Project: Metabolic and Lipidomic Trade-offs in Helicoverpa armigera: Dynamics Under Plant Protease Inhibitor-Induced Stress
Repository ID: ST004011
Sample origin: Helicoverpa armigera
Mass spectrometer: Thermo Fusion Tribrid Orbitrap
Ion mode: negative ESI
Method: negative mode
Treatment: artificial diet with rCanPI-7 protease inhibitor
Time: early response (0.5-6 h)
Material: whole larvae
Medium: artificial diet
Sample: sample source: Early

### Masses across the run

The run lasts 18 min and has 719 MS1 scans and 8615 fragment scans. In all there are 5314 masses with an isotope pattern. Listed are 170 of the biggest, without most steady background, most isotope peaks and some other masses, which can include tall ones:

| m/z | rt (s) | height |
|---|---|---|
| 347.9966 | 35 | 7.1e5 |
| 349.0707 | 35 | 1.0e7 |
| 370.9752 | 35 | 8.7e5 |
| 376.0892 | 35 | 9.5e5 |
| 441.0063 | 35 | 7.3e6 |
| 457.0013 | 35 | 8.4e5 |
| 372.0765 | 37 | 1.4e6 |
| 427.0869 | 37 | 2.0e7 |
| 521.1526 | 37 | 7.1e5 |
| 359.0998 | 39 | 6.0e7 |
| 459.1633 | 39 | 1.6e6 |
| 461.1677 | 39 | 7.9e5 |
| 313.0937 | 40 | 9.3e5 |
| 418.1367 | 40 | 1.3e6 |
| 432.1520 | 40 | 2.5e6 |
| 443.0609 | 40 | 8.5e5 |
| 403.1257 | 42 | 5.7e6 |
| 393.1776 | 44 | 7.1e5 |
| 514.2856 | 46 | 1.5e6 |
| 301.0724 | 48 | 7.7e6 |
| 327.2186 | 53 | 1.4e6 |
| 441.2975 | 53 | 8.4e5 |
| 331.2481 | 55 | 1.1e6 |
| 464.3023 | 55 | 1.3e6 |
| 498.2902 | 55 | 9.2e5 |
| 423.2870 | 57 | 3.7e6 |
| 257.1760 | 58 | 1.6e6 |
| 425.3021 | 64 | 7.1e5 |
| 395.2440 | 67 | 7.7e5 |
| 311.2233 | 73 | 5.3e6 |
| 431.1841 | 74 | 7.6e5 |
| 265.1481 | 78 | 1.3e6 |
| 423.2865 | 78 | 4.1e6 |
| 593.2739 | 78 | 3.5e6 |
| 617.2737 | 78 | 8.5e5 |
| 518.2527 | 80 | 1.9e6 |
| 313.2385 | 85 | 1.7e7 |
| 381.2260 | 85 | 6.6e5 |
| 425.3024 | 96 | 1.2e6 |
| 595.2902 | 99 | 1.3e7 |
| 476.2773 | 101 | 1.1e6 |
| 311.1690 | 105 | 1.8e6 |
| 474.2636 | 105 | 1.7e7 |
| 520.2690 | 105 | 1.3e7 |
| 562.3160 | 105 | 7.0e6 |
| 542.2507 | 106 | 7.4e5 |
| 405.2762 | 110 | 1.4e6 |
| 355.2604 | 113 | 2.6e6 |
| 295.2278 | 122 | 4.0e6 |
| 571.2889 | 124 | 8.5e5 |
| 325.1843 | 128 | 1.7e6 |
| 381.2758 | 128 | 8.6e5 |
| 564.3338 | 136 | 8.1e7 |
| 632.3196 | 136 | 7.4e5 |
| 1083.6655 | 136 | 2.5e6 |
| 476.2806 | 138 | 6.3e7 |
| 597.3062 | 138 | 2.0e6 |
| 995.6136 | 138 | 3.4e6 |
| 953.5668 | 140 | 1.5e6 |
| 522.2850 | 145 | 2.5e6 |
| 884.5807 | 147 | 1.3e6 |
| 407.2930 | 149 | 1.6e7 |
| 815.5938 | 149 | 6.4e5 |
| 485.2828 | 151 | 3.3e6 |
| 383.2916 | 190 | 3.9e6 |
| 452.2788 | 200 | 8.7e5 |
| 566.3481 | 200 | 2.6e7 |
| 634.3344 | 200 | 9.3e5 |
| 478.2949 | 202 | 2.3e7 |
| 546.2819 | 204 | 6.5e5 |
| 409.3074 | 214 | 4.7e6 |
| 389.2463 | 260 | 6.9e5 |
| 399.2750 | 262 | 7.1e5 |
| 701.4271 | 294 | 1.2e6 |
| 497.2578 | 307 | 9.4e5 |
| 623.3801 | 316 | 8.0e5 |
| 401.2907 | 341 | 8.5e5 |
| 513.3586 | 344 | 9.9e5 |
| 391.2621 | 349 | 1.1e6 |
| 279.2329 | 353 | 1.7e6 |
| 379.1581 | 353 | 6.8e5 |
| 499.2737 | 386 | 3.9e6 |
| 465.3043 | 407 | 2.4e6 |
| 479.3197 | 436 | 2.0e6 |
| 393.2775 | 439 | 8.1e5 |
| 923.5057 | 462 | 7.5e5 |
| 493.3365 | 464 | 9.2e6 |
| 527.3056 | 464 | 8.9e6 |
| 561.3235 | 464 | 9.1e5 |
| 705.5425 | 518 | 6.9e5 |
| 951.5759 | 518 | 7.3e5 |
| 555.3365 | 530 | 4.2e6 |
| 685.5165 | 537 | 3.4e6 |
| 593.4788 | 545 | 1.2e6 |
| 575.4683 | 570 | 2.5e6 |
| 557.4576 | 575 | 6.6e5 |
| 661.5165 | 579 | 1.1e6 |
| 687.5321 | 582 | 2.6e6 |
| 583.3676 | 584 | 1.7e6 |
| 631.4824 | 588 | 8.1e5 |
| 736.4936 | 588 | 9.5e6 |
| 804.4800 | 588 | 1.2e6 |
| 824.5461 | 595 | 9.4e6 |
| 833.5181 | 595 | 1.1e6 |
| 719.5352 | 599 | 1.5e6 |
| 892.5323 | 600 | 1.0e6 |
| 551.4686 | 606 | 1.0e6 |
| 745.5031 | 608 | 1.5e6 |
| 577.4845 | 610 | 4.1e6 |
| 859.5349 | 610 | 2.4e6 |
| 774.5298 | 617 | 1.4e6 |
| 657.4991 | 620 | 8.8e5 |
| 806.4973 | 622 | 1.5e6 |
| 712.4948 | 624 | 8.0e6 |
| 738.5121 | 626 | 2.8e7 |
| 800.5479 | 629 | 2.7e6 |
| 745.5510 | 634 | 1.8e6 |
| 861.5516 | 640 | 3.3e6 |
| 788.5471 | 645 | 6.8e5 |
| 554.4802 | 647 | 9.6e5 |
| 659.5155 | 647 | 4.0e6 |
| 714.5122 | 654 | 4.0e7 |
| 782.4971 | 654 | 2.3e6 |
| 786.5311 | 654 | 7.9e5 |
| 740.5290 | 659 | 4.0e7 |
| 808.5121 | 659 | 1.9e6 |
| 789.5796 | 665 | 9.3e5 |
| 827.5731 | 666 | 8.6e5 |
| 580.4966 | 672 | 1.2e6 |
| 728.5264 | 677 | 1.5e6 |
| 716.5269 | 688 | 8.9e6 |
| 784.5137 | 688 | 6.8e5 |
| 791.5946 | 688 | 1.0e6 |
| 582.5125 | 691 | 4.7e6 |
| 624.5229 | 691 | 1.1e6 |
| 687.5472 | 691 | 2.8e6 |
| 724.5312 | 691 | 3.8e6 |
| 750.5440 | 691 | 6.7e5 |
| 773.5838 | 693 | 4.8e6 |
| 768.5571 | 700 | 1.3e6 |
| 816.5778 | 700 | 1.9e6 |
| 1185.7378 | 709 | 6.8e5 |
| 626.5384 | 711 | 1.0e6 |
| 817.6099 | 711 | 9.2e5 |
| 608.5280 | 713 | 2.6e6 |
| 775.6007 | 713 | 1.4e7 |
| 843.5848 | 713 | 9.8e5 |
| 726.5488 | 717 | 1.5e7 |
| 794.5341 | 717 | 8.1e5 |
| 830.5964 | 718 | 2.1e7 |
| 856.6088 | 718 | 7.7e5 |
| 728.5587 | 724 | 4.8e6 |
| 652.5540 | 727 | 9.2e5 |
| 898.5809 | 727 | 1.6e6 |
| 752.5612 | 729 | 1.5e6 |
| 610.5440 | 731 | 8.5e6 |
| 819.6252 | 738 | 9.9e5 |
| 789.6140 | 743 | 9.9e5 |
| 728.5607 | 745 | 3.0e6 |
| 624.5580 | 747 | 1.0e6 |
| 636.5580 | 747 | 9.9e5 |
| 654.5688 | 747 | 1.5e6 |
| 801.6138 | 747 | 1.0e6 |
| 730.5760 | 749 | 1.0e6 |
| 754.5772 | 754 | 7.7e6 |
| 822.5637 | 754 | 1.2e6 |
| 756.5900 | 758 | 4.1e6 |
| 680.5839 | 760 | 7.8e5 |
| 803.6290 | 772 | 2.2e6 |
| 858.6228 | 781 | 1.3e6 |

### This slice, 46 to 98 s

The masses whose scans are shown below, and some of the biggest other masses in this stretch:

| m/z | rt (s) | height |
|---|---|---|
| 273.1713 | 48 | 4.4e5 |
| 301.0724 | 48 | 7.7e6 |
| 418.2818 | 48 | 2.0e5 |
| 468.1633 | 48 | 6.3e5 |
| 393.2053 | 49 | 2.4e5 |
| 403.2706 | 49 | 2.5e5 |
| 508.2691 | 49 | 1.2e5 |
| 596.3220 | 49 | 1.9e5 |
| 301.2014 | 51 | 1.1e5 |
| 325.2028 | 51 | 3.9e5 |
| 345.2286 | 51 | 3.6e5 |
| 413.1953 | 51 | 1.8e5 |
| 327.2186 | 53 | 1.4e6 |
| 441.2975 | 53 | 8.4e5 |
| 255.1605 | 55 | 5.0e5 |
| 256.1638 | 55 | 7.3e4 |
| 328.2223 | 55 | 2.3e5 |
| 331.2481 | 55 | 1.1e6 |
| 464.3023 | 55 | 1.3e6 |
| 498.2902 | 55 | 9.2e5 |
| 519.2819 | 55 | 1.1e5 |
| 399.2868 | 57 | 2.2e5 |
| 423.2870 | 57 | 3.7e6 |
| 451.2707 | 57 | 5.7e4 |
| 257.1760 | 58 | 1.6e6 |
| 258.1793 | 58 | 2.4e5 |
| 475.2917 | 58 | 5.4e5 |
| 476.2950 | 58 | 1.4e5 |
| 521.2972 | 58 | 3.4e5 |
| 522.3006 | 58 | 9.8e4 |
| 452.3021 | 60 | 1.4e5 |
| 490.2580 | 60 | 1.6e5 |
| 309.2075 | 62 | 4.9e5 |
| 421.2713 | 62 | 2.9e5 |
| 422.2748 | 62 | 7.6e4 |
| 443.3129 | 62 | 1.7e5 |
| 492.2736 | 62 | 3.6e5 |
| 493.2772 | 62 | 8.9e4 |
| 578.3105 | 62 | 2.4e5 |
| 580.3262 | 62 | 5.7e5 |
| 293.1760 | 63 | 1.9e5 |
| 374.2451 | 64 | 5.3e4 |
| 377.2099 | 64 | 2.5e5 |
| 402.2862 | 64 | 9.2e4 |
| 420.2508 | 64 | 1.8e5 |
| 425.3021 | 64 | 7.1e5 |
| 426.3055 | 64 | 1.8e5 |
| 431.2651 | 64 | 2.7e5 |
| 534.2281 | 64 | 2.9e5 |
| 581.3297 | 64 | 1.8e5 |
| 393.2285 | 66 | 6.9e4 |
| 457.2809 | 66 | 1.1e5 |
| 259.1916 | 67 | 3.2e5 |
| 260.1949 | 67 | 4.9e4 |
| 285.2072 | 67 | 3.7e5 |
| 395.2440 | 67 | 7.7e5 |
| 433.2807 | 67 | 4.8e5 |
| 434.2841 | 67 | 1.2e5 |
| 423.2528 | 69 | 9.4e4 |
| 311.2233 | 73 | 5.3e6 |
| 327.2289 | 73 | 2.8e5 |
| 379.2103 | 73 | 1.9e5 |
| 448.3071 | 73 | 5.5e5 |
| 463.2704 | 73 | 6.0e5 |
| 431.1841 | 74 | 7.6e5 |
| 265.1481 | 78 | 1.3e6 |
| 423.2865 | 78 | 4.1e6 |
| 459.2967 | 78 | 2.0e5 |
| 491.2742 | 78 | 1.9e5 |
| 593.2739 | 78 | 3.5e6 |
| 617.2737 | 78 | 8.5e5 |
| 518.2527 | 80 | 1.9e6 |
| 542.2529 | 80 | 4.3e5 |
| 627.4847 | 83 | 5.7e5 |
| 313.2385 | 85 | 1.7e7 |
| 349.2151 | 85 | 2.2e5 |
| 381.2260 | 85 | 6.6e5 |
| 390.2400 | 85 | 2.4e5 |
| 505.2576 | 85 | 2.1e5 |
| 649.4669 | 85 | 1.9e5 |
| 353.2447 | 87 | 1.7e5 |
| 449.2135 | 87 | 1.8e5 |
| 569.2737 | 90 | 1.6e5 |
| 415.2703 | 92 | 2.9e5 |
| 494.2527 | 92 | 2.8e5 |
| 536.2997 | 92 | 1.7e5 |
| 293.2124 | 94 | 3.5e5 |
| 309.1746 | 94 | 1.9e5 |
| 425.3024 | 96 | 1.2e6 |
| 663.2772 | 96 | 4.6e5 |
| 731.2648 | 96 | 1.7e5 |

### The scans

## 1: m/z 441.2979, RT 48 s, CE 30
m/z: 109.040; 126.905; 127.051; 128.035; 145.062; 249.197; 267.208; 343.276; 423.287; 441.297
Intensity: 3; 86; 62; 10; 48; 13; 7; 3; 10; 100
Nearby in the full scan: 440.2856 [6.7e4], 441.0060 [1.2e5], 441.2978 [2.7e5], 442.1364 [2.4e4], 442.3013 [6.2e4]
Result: Ion C23H41N2O6-, likely [M-H]- of C23H42N2O6; structure open.
Fragment ions:
  441.297 = C23H41N2O6- precursor
  423.287 = C23H39N2O5-
  267.208 = C15H27N2O2-
  249.197 = C15H25N2O-
  145.062 = C5H9N2O3-
  128.035 = C5H6NO3-
  127.051 = C5H7N2O2-

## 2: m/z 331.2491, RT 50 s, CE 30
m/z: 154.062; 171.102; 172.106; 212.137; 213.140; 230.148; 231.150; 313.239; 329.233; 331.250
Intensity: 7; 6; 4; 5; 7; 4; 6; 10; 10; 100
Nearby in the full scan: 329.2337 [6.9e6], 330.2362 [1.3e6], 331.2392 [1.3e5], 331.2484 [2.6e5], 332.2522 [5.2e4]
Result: Ion C18H35O5-, likely [M-H]- of C18H36O5; structure open.

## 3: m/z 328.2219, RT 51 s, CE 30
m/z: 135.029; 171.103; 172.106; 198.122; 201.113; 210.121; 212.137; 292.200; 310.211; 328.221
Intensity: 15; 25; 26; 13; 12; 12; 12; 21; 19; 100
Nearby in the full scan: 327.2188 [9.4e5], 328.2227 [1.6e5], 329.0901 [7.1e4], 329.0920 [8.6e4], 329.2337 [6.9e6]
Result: Ion formula C18H31O5-; adduct and structure open. The selected precursor is its M+1 isotope peak.

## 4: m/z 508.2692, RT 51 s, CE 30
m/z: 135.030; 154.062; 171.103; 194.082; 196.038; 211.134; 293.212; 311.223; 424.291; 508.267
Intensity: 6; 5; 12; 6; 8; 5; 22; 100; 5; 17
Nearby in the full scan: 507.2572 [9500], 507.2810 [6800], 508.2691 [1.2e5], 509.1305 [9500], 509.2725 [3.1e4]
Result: A weak lead: LPE 18:2;O2, C23H44NO9P, [M-H]-.
Fragment ions:
  508.267 = C23H43NO9P- precursor
  311.223 = C18H31O4-
  293.212 = C18H29O3-
  211.134 = C12H19O3-
  196.038 = C5H11NO5P-
  194.082 = C10H12NO3-
  171.103 = C9H15O3-
  135.030 = C4H7O5-

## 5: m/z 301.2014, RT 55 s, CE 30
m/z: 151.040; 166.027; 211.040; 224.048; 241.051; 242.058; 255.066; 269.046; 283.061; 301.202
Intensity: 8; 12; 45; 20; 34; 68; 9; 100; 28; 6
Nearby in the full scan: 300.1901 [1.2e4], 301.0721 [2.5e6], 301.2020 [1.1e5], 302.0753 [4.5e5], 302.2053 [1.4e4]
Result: Best ion formula, uncertain: C16H29O5-. This scan alone may not settle the call. The spectrum may be mixed.

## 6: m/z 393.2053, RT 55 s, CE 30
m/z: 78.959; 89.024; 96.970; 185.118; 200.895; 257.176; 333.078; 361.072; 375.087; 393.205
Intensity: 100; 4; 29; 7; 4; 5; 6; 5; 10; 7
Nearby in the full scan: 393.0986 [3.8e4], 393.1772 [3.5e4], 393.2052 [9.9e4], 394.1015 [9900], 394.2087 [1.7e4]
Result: Ion C18H34O7P-, likely [M-H]- of C18H35O7P; structure open. This scan alone may not settle the call.
Fragment ions:
  393.205 = C18H34O7P- precursor
  257.176 = C14H25O4-
  185.118 = C10H17O3-
  96.970 = H2O4P-
  89.024 = C3H5O3-
  78.959 = O3P-

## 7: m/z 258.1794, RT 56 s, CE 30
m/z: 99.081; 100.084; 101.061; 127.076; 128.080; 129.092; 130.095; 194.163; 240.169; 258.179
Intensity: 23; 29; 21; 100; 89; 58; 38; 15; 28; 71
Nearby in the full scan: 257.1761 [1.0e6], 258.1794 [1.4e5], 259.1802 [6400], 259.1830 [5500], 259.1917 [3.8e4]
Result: Ion formula C14H25O4-; adduct and structure open. The selected precursor is its M+1 isotope peak.

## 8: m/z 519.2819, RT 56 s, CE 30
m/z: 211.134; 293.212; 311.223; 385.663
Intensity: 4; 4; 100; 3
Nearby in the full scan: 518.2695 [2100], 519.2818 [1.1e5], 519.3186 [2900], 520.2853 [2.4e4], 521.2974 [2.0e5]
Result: Best ion formula, uncertain: C25H43O11-.
Fragment ions:
  311.223 = C18H31O4-
  293.212 = C18H29O3-

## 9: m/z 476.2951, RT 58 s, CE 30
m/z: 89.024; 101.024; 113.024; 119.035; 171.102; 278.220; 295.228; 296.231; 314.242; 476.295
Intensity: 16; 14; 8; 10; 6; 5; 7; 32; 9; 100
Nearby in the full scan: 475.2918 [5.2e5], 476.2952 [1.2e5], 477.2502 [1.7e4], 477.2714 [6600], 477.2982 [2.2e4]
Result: Ion formula C24H43O9-; adduct and structure open. The selected precursor is its M+1 isotope peak.

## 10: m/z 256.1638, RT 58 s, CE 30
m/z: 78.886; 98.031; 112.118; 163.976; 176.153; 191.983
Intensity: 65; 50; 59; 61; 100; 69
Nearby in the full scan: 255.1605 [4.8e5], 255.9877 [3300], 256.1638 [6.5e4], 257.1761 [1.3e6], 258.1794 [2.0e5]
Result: Ion formula C14H23O4-; adduct and structure open. The selected precursor is its M+1 isotope peak.

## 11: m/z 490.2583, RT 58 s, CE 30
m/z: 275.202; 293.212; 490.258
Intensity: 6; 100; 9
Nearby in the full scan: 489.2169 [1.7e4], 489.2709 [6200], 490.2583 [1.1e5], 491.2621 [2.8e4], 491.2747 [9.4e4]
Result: A weak lead: LPE 18:3;O, C23H42NO8P, [M-H]-.
Fragment ions:
  490.258 = C23H41NO8P- precursor
  293.212 = C18H29O3-
  275.202 = C18H27O2-

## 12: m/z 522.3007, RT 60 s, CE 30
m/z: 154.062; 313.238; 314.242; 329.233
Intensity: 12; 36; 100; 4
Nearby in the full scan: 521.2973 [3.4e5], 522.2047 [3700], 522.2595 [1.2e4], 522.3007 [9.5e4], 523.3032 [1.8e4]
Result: Ion formula C25H45O11-; adduct and structure open. The selected precursor is its M+1 isotope peak.

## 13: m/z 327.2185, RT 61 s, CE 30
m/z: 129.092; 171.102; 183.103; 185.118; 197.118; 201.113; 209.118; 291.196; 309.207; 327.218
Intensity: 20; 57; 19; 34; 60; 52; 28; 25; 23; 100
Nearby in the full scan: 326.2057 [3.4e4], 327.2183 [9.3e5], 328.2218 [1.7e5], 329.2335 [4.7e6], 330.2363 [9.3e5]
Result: Ion formula C18H31O5-; adduct and structure open.
Fragment ions:
  327.218 = C18H31O5- precursor
  309.207 = C18H29O4-
  291.196 = C18H27O3-
  209.118 = C12H17O3-
  201.113 = C10H17O4-
  197.118 = C11H17O3-
  185.118 = C10H17O3-
  183.103 = C10H15O3-
  171.102 = C9H15O3-
  129.092 = C7H13O2-

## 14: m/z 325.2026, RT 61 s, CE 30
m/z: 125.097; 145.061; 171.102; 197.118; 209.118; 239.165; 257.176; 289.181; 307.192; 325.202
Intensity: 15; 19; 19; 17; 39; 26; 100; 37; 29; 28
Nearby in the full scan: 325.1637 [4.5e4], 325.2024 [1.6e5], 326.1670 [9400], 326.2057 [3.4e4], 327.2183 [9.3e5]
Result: Ion formula C18H29O5-; adduct and structure open.
Fragment ions:
  325.202 = C18H29O5- precursor
  307.192 = C18H27O4-
  289.181 = C18H25O3-
  257.176 = C14H25O4-
  239.165 = C14H23O3-
  209.118 = C12H17O3-
  197.118 = C11H17O3-
  171.102 = C9H15O3-
  125.097 = C8H13O-

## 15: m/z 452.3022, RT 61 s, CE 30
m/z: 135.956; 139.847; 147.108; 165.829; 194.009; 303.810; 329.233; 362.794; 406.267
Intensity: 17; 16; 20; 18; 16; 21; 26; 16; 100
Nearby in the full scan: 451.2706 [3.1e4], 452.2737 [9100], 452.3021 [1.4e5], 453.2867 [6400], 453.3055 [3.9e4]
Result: Best ion formula, uncertain: C25H42NO6-. Much of the strong signal is not assigned to this ion.

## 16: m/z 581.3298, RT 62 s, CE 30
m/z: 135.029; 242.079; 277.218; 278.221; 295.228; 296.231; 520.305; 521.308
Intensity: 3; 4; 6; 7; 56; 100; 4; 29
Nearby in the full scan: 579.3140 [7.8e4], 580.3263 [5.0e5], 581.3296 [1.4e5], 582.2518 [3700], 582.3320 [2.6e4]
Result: Ion formula C27H51NO10P-; adduct and structure open. The selected precursor is its M+1 isotope peak.

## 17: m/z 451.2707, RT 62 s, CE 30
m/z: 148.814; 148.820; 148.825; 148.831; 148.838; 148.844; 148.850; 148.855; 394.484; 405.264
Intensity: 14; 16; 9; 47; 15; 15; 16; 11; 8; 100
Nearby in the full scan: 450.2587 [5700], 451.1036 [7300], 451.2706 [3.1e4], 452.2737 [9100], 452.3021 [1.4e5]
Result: Best ion formula, uncertain: C25H39O7-. Much of the strong signal is not assigned to this ion.

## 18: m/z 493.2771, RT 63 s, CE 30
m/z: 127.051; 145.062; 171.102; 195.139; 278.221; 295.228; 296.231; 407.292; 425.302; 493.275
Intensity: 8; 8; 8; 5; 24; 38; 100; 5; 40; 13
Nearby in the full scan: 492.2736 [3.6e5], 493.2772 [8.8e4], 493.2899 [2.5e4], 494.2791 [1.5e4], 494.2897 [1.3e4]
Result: Ion formula C23H43NO8P-; adduct and structure open. The selected precursor is its M+1 isotope peak.

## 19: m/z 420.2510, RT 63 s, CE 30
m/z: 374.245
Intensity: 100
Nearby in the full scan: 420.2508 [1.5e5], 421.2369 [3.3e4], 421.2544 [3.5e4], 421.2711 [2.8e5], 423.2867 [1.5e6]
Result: Best ion formula, uncertain: C22H34N3O5-.
Fragment ions:
  374.245 = C21H32N3O3-

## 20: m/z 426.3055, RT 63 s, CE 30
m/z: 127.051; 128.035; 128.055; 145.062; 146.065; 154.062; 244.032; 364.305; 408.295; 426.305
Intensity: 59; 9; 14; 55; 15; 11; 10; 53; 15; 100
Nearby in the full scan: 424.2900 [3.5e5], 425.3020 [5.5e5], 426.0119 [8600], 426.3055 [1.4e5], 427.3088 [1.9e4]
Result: Ion C23H41N2O5-, likely [M-H]- of C23H42N2O5; structure open. The selected precursor is its M+1 isotope peak.

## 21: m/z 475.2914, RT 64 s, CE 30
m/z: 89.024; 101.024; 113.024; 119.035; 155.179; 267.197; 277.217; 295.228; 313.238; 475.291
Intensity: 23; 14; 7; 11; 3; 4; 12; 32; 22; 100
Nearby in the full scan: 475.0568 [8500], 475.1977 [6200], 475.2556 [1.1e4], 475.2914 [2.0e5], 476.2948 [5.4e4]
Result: Ion C24H43O9-, likely [M-H]- of C24H44O9; structure open.
Chance of each structure for C24H44O9 [M-H]-:
  CCCCCC=CCC(OC1OC(CO)C(O)C(O)C1O)C(O)CCCCCCCC(=O)O (in silico) (7%)
  CCCCCC=CCC(O)C(CCCCCCCC(=O)O)OC1OC(CO)C(O)C(O)C1O (in silico) (3%)
  something else (90%)
Fragment ions:
  475.291 = C24H43O9- precursor
  313.238 = C18H33O4-
  295.228 = C18H31O3-
  277.217 = C18H29O2-
  267.197 = C16H27O3-
  119.035 = C4H7O4-
  113.024 = C5H5O3-
  101.024 = C4H5O3-
  89.024 = C3H5O3-

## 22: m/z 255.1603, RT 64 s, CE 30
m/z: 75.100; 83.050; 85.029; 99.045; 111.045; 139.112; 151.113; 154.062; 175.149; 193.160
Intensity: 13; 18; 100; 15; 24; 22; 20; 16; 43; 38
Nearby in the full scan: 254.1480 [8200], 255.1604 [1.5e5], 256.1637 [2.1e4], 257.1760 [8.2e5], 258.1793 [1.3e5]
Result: Ion C14H23O4-, likely [M-H]- of C14H24O4; structure open.
Fragment ions:
  193.160 = C13H21O-
  175.149 = C13H19-
  151.113 = C10H15O-
  139.112 = C9H15O-
  111.045 = C6H7O2-
  99.045 = C5H7O2-
  85.029 = C4H5O2-
  83.050 = C5H7O-

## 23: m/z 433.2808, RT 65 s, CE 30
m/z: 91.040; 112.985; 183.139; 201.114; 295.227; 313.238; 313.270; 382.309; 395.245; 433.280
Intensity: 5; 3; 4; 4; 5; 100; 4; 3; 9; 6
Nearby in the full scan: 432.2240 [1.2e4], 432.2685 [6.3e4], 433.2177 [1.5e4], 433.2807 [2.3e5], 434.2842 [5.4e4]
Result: A weak lead: MG 18:1;O2, C21H40O6, [M+HCOO]-.
Fragment ions:
  433.280 = C22H41O8- precursor
  313.238 = C18H33O4-
  295.227 = C18H31O3-
  91.040 = C3H7O3-

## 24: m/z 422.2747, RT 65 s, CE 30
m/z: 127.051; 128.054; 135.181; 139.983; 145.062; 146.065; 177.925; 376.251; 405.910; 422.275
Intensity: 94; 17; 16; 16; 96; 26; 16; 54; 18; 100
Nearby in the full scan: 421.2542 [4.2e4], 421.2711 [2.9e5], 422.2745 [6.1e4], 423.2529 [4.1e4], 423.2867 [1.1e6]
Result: Ion C23H37N2O5-, likely [M-H]- of C23H38N2O5; structure open. Class: Carboxylic acids and derivatives. The selected precursor is its M+1 isotope peak.

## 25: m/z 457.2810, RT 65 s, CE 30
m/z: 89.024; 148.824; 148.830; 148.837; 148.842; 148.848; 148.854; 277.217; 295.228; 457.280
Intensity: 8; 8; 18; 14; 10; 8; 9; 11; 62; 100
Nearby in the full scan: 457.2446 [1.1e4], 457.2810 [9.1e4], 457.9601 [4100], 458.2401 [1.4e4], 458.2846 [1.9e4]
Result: Best ion formula, uncertain: C24H41O8-. This scan alone may not settle the call.
Chance of each structure for C24H42O8 [M-H]-:
  O=C(O)CCCCCCCC=CCC=CCCCCCOC1OC(CO)C(O)C(O)C1O (18%)
  something else (82%)
Fragment ions:
  457.280 = C24H41O8- precursor
  295.228 = C18H31O3-
  277.217 = C18H29O2-
  89.024 = C3H5O3-

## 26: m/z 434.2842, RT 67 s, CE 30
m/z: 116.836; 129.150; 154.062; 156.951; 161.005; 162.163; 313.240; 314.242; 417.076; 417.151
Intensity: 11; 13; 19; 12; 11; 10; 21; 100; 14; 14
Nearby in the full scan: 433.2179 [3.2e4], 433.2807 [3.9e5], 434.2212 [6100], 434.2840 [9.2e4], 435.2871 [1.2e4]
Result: Ion formula C22H41O8-; adduct and structure open. The selected precursor is its M+1 isotope peak.

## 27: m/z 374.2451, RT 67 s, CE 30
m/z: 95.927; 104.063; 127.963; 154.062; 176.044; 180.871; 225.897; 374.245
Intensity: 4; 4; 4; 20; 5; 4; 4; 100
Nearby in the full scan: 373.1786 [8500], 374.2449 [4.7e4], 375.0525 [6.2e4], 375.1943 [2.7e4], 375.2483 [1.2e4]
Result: Comes out with scan 19, whose fragments include this mass, so it may be a piece formed before the scan. From this scan alone: Best ion formula, uncertain: C21H32N3O3-. Another ion of the same compound would help confirm this.
Fragment ions:
  374.245 = C21H32N3O3- precursor
  154.062 = C6H8N3O2-
  104.063 = C8H8-•

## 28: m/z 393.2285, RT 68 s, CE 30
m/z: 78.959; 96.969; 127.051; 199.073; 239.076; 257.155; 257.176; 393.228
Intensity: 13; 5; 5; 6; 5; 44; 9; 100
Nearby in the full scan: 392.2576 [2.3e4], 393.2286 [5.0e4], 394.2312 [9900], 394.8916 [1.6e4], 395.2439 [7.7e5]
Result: Ion C22H33O6-, likely [M-H]- of C22H34O6; structure open. This scan alone may not settle the call.
Chance of each structure for C22H34O6 [M-H]-:
  CC(C)(C)c1cc(C=CC(=O)OCC(CO)(CO)CO)cc(C(C)(C)C)c1O (in silico) (20%)
  something else (80%)
Fragment ions:
  393.228 = C22H33O6- precursor
  257.176 = C14H25O4-
  257.155 = C17H21O2-

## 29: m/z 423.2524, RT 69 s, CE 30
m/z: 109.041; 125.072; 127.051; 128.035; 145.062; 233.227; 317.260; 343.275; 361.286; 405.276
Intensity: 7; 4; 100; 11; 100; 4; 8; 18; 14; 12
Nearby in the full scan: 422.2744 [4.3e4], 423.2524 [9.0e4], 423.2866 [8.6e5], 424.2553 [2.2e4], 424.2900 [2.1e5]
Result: Appears at about the same time as scan 23, and together they fit one molecule, C21H40O6, as [M+HCOO]- there and [M+Cl]- here. From this scan alone: Formula candidates: C22H35N2O6- 0.08. The spectrum may be mixed.

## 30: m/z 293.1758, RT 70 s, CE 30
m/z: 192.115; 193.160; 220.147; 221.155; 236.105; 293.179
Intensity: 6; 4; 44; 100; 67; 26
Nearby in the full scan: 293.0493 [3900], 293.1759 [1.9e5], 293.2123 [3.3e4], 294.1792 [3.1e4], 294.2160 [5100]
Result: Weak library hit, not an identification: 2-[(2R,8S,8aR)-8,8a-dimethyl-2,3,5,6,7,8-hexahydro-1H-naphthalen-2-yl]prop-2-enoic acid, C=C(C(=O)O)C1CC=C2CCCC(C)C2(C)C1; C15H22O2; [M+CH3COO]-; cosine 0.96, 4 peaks. Formula candidates: C17H25O4- 0.88.

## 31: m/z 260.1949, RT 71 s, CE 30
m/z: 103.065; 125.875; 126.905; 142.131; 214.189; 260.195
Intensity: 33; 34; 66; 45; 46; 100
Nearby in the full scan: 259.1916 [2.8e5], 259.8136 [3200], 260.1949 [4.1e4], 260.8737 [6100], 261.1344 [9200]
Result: Ion formula C14H27O4-; adduct and structure open. The selected precursor is its M+1 isotope peak.

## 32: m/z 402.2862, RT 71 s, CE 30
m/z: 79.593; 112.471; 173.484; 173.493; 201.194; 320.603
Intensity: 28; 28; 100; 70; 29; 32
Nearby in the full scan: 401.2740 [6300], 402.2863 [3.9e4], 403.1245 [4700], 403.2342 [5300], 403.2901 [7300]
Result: Best ion formula, uncertain: C21H40NO6-. This scan alone may not settle the call. Much of the strong signal is not assigned to this ion.

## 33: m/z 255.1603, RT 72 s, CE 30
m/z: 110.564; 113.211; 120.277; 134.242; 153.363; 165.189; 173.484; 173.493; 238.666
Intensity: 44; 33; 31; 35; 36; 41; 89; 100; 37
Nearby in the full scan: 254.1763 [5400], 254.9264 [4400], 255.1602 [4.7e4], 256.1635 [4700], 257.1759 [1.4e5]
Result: Ion formula C14H23O4-; adduct and structure open. This scan alone may not settle the call. Much of the strong signal is not assigned to this ion.

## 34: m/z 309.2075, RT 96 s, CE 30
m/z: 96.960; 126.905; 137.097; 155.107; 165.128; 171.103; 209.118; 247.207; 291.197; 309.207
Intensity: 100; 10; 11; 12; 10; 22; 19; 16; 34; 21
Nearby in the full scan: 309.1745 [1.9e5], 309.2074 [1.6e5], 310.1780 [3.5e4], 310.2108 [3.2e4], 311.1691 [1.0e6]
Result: Ion formula C18H29O4-; adduct and structure open. The spectrum may be mixed.
Fragment ions:
  309.207 = C18H29O4- precursor
  291.197 = C18H27O3-
  247.207 = C17H27O-
  209.118 = C12H17O3-
  171.103 = C9H15O3-
  165.128 = C11H17O-
  155.107 = C9H15O2-
  137.097 = C9H13O-

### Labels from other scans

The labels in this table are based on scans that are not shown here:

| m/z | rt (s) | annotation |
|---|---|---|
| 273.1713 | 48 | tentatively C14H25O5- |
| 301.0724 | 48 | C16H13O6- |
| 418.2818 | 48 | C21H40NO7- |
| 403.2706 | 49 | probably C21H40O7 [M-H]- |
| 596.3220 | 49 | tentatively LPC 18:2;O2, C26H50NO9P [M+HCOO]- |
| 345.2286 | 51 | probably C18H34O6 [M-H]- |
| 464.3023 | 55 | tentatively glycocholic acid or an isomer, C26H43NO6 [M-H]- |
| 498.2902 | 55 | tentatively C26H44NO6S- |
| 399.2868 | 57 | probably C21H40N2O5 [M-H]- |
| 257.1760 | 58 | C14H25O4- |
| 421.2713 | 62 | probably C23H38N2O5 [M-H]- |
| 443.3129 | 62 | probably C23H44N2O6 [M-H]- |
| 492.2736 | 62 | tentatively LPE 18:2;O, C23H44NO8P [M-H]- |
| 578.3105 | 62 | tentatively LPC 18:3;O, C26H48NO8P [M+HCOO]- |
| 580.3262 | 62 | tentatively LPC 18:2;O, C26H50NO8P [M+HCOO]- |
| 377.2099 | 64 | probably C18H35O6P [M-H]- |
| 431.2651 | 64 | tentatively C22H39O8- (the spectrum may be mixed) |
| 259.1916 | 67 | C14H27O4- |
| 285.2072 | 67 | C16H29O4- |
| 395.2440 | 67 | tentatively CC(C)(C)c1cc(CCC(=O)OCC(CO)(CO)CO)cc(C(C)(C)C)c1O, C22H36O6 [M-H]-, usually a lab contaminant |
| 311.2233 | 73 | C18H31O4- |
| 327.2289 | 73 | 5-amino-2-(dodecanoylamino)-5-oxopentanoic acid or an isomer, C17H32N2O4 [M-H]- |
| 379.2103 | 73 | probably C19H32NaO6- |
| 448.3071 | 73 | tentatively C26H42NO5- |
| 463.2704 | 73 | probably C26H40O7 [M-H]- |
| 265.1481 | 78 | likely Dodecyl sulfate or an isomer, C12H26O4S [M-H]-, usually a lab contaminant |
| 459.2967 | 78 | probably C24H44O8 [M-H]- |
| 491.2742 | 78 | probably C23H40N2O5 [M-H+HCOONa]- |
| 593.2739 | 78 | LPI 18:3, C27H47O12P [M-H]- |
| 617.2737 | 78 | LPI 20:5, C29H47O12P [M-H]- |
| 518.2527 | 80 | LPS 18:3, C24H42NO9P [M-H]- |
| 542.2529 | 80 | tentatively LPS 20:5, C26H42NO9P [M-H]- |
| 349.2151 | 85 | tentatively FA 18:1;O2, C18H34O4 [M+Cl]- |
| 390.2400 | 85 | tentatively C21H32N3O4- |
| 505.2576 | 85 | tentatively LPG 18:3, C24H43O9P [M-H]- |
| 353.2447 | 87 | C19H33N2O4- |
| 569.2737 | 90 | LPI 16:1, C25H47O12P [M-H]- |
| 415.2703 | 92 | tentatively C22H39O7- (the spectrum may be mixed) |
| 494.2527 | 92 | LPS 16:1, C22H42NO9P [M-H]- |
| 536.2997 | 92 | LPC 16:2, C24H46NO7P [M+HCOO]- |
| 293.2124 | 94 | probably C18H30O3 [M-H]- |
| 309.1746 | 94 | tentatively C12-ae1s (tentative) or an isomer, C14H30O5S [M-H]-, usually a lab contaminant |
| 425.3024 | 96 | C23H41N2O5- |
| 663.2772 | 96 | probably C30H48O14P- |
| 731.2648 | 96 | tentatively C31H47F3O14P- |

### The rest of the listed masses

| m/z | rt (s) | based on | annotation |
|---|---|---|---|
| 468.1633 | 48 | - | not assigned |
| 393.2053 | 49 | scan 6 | probably C18H35O7P [M-H]- |
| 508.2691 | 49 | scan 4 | tentatively LPE 18:2;O2, C23H44NO9P [M-H]- |
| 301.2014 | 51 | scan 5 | tentatively C16H29O5- (the spectrum may be mixed) |
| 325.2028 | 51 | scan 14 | C18H29O5- |
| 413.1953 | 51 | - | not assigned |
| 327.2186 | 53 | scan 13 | C18H31O5- |
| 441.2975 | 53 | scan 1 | probably C23H42N2O6 [M-H]- |
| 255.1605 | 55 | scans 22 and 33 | probably C14H24O4 [M-H]- |
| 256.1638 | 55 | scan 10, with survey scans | probably an isotope peak of 255.1605 |
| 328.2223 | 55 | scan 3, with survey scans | probably an isotope peak of 327.2186 |
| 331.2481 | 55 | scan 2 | probably C18H36O5 [M-H]- |
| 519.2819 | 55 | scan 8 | tentatively C25H43O11- |
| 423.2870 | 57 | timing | probably [M-H-H2O]- of the molecule that gives 441.2975 (C23H42N2O6) |
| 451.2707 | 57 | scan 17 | tentatively C25H39O7- (the spectrum may be mixed) |
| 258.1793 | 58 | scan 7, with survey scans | probably an isotope peak of 257.1760 |
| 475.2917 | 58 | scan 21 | probably C24H44O9 [M-H]- |
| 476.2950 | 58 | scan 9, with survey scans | probably an isotope peak of 475.2917 |
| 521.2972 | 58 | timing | probably [M+HCOO]- of the molecule that gives 475.2917 (C24H44O9) |
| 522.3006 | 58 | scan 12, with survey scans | probably an isotope peak of 521.2972 |
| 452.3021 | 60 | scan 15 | tentatively C25H42NO6- (the spectrum may be mixed) |
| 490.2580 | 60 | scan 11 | tentatively LPE 18:3;O, C23H42NO8P [M-H]- |
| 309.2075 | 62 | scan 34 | C18H29O4- (the spectrum may be mixed) |
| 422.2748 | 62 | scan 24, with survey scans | probably an isotope peak of 421.2713 |
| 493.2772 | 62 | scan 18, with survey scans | probably an isotope peak of 492.2736 |
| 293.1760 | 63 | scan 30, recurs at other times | not assigned (perhaps background, or a peak's tail) |
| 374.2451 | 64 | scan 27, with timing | C21H32N3O3-, probably an in-source fragment of the molecule that gives 420.2508 (tentatively C22H34N3O5-) |
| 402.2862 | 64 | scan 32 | tentatively C21H40NO6- (the spectrum may be mixed) |
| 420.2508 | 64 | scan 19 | tentatively C22H34N3O5- |
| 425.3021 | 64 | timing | probably [M-H-H2O]- of the molecule that gives 443.3129 (C23H44N2O6) |
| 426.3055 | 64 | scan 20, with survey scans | probably an isotope peak of 425.3021 |
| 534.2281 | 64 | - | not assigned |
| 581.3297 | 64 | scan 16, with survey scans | probably an isotope peak of 580.3262 |
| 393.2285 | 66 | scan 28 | probably C22H34O6 [M-H]- |
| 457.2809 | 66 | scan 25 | tentatively C24H41O8- |
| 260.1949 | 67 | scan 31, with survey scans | probably an isotope peak of 259.1916 |
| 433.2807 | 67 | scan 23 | tentatively MG 18:1;O2, C21H40O6 [M+HCOO]- |
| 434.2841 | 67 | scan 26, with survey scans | probably an isotope peak of 433.2807 |
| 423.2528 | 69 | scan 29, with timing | probably [M+Cl]- of the molecule that gives 433.2807 (tentatively MG 18:1;O2) |
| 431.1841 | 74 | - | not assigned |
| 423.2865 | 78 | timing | probably [M-H]- of the molecule that gives 491.2742 (C23H40N2O5) |
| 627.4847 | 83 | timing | probably [2M-H]- of the molecule that gives 349.2151 (tentatively FA 18:1;O2) |
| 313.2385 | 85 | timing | probably [M-H]- of the molecule that gives 349.2151 (tentatively FA 18:1;O2) |
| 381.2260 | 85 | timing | probably [M-H+HCOONa]- of the molecule that gives 349.2151 (tentatively FA 18:1;O2) |
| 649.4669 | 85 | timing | probably [2M+Na-2H]- of the molecule that gives 349.2151 (tentatively FA 18:1;O2) |
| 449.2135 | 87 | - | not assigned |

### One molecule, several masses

- At 53 s, 2 masses probably come from one molecule, C23H42N2O6: 441.2975 [M-H]- and 423.2870 [M-H-H2O]-.
- At 58 s, 2 masses probably come from one molecule, C24H44O9: 475.2917 [M-H]- and 521.2972 [M+HCOO]-.
- At 62 s, 2 masses probably come from one molecule, C23H44N2O6: 443.3129 [M-H]- and 425.3021 [M-H-H2O]-.
- At 67 s, 2 masses probably come from one molecule, tentatively MG 18:1;O2 (C21H40O6): 433.2807 [M+HCOO]- and 423.2528 [M+Cl]-.
- At 78 s, 2 masses probably come from one molecule, C23H40N2O5: 491.2742 [M-H+HCOONa]- and 423.2865 [M-H]-.
- At 85 s, 5 masses probably come from one molecule, tentatively FA 18:1;O2 (C18H34O4): 349.2151 [M+Cl]-, 313.2385 [M-H]-, 381.2260 [M-H+HCOONa]-, 627.4847 [2M-H]- and 649.4669 [2M+Na-2H]-.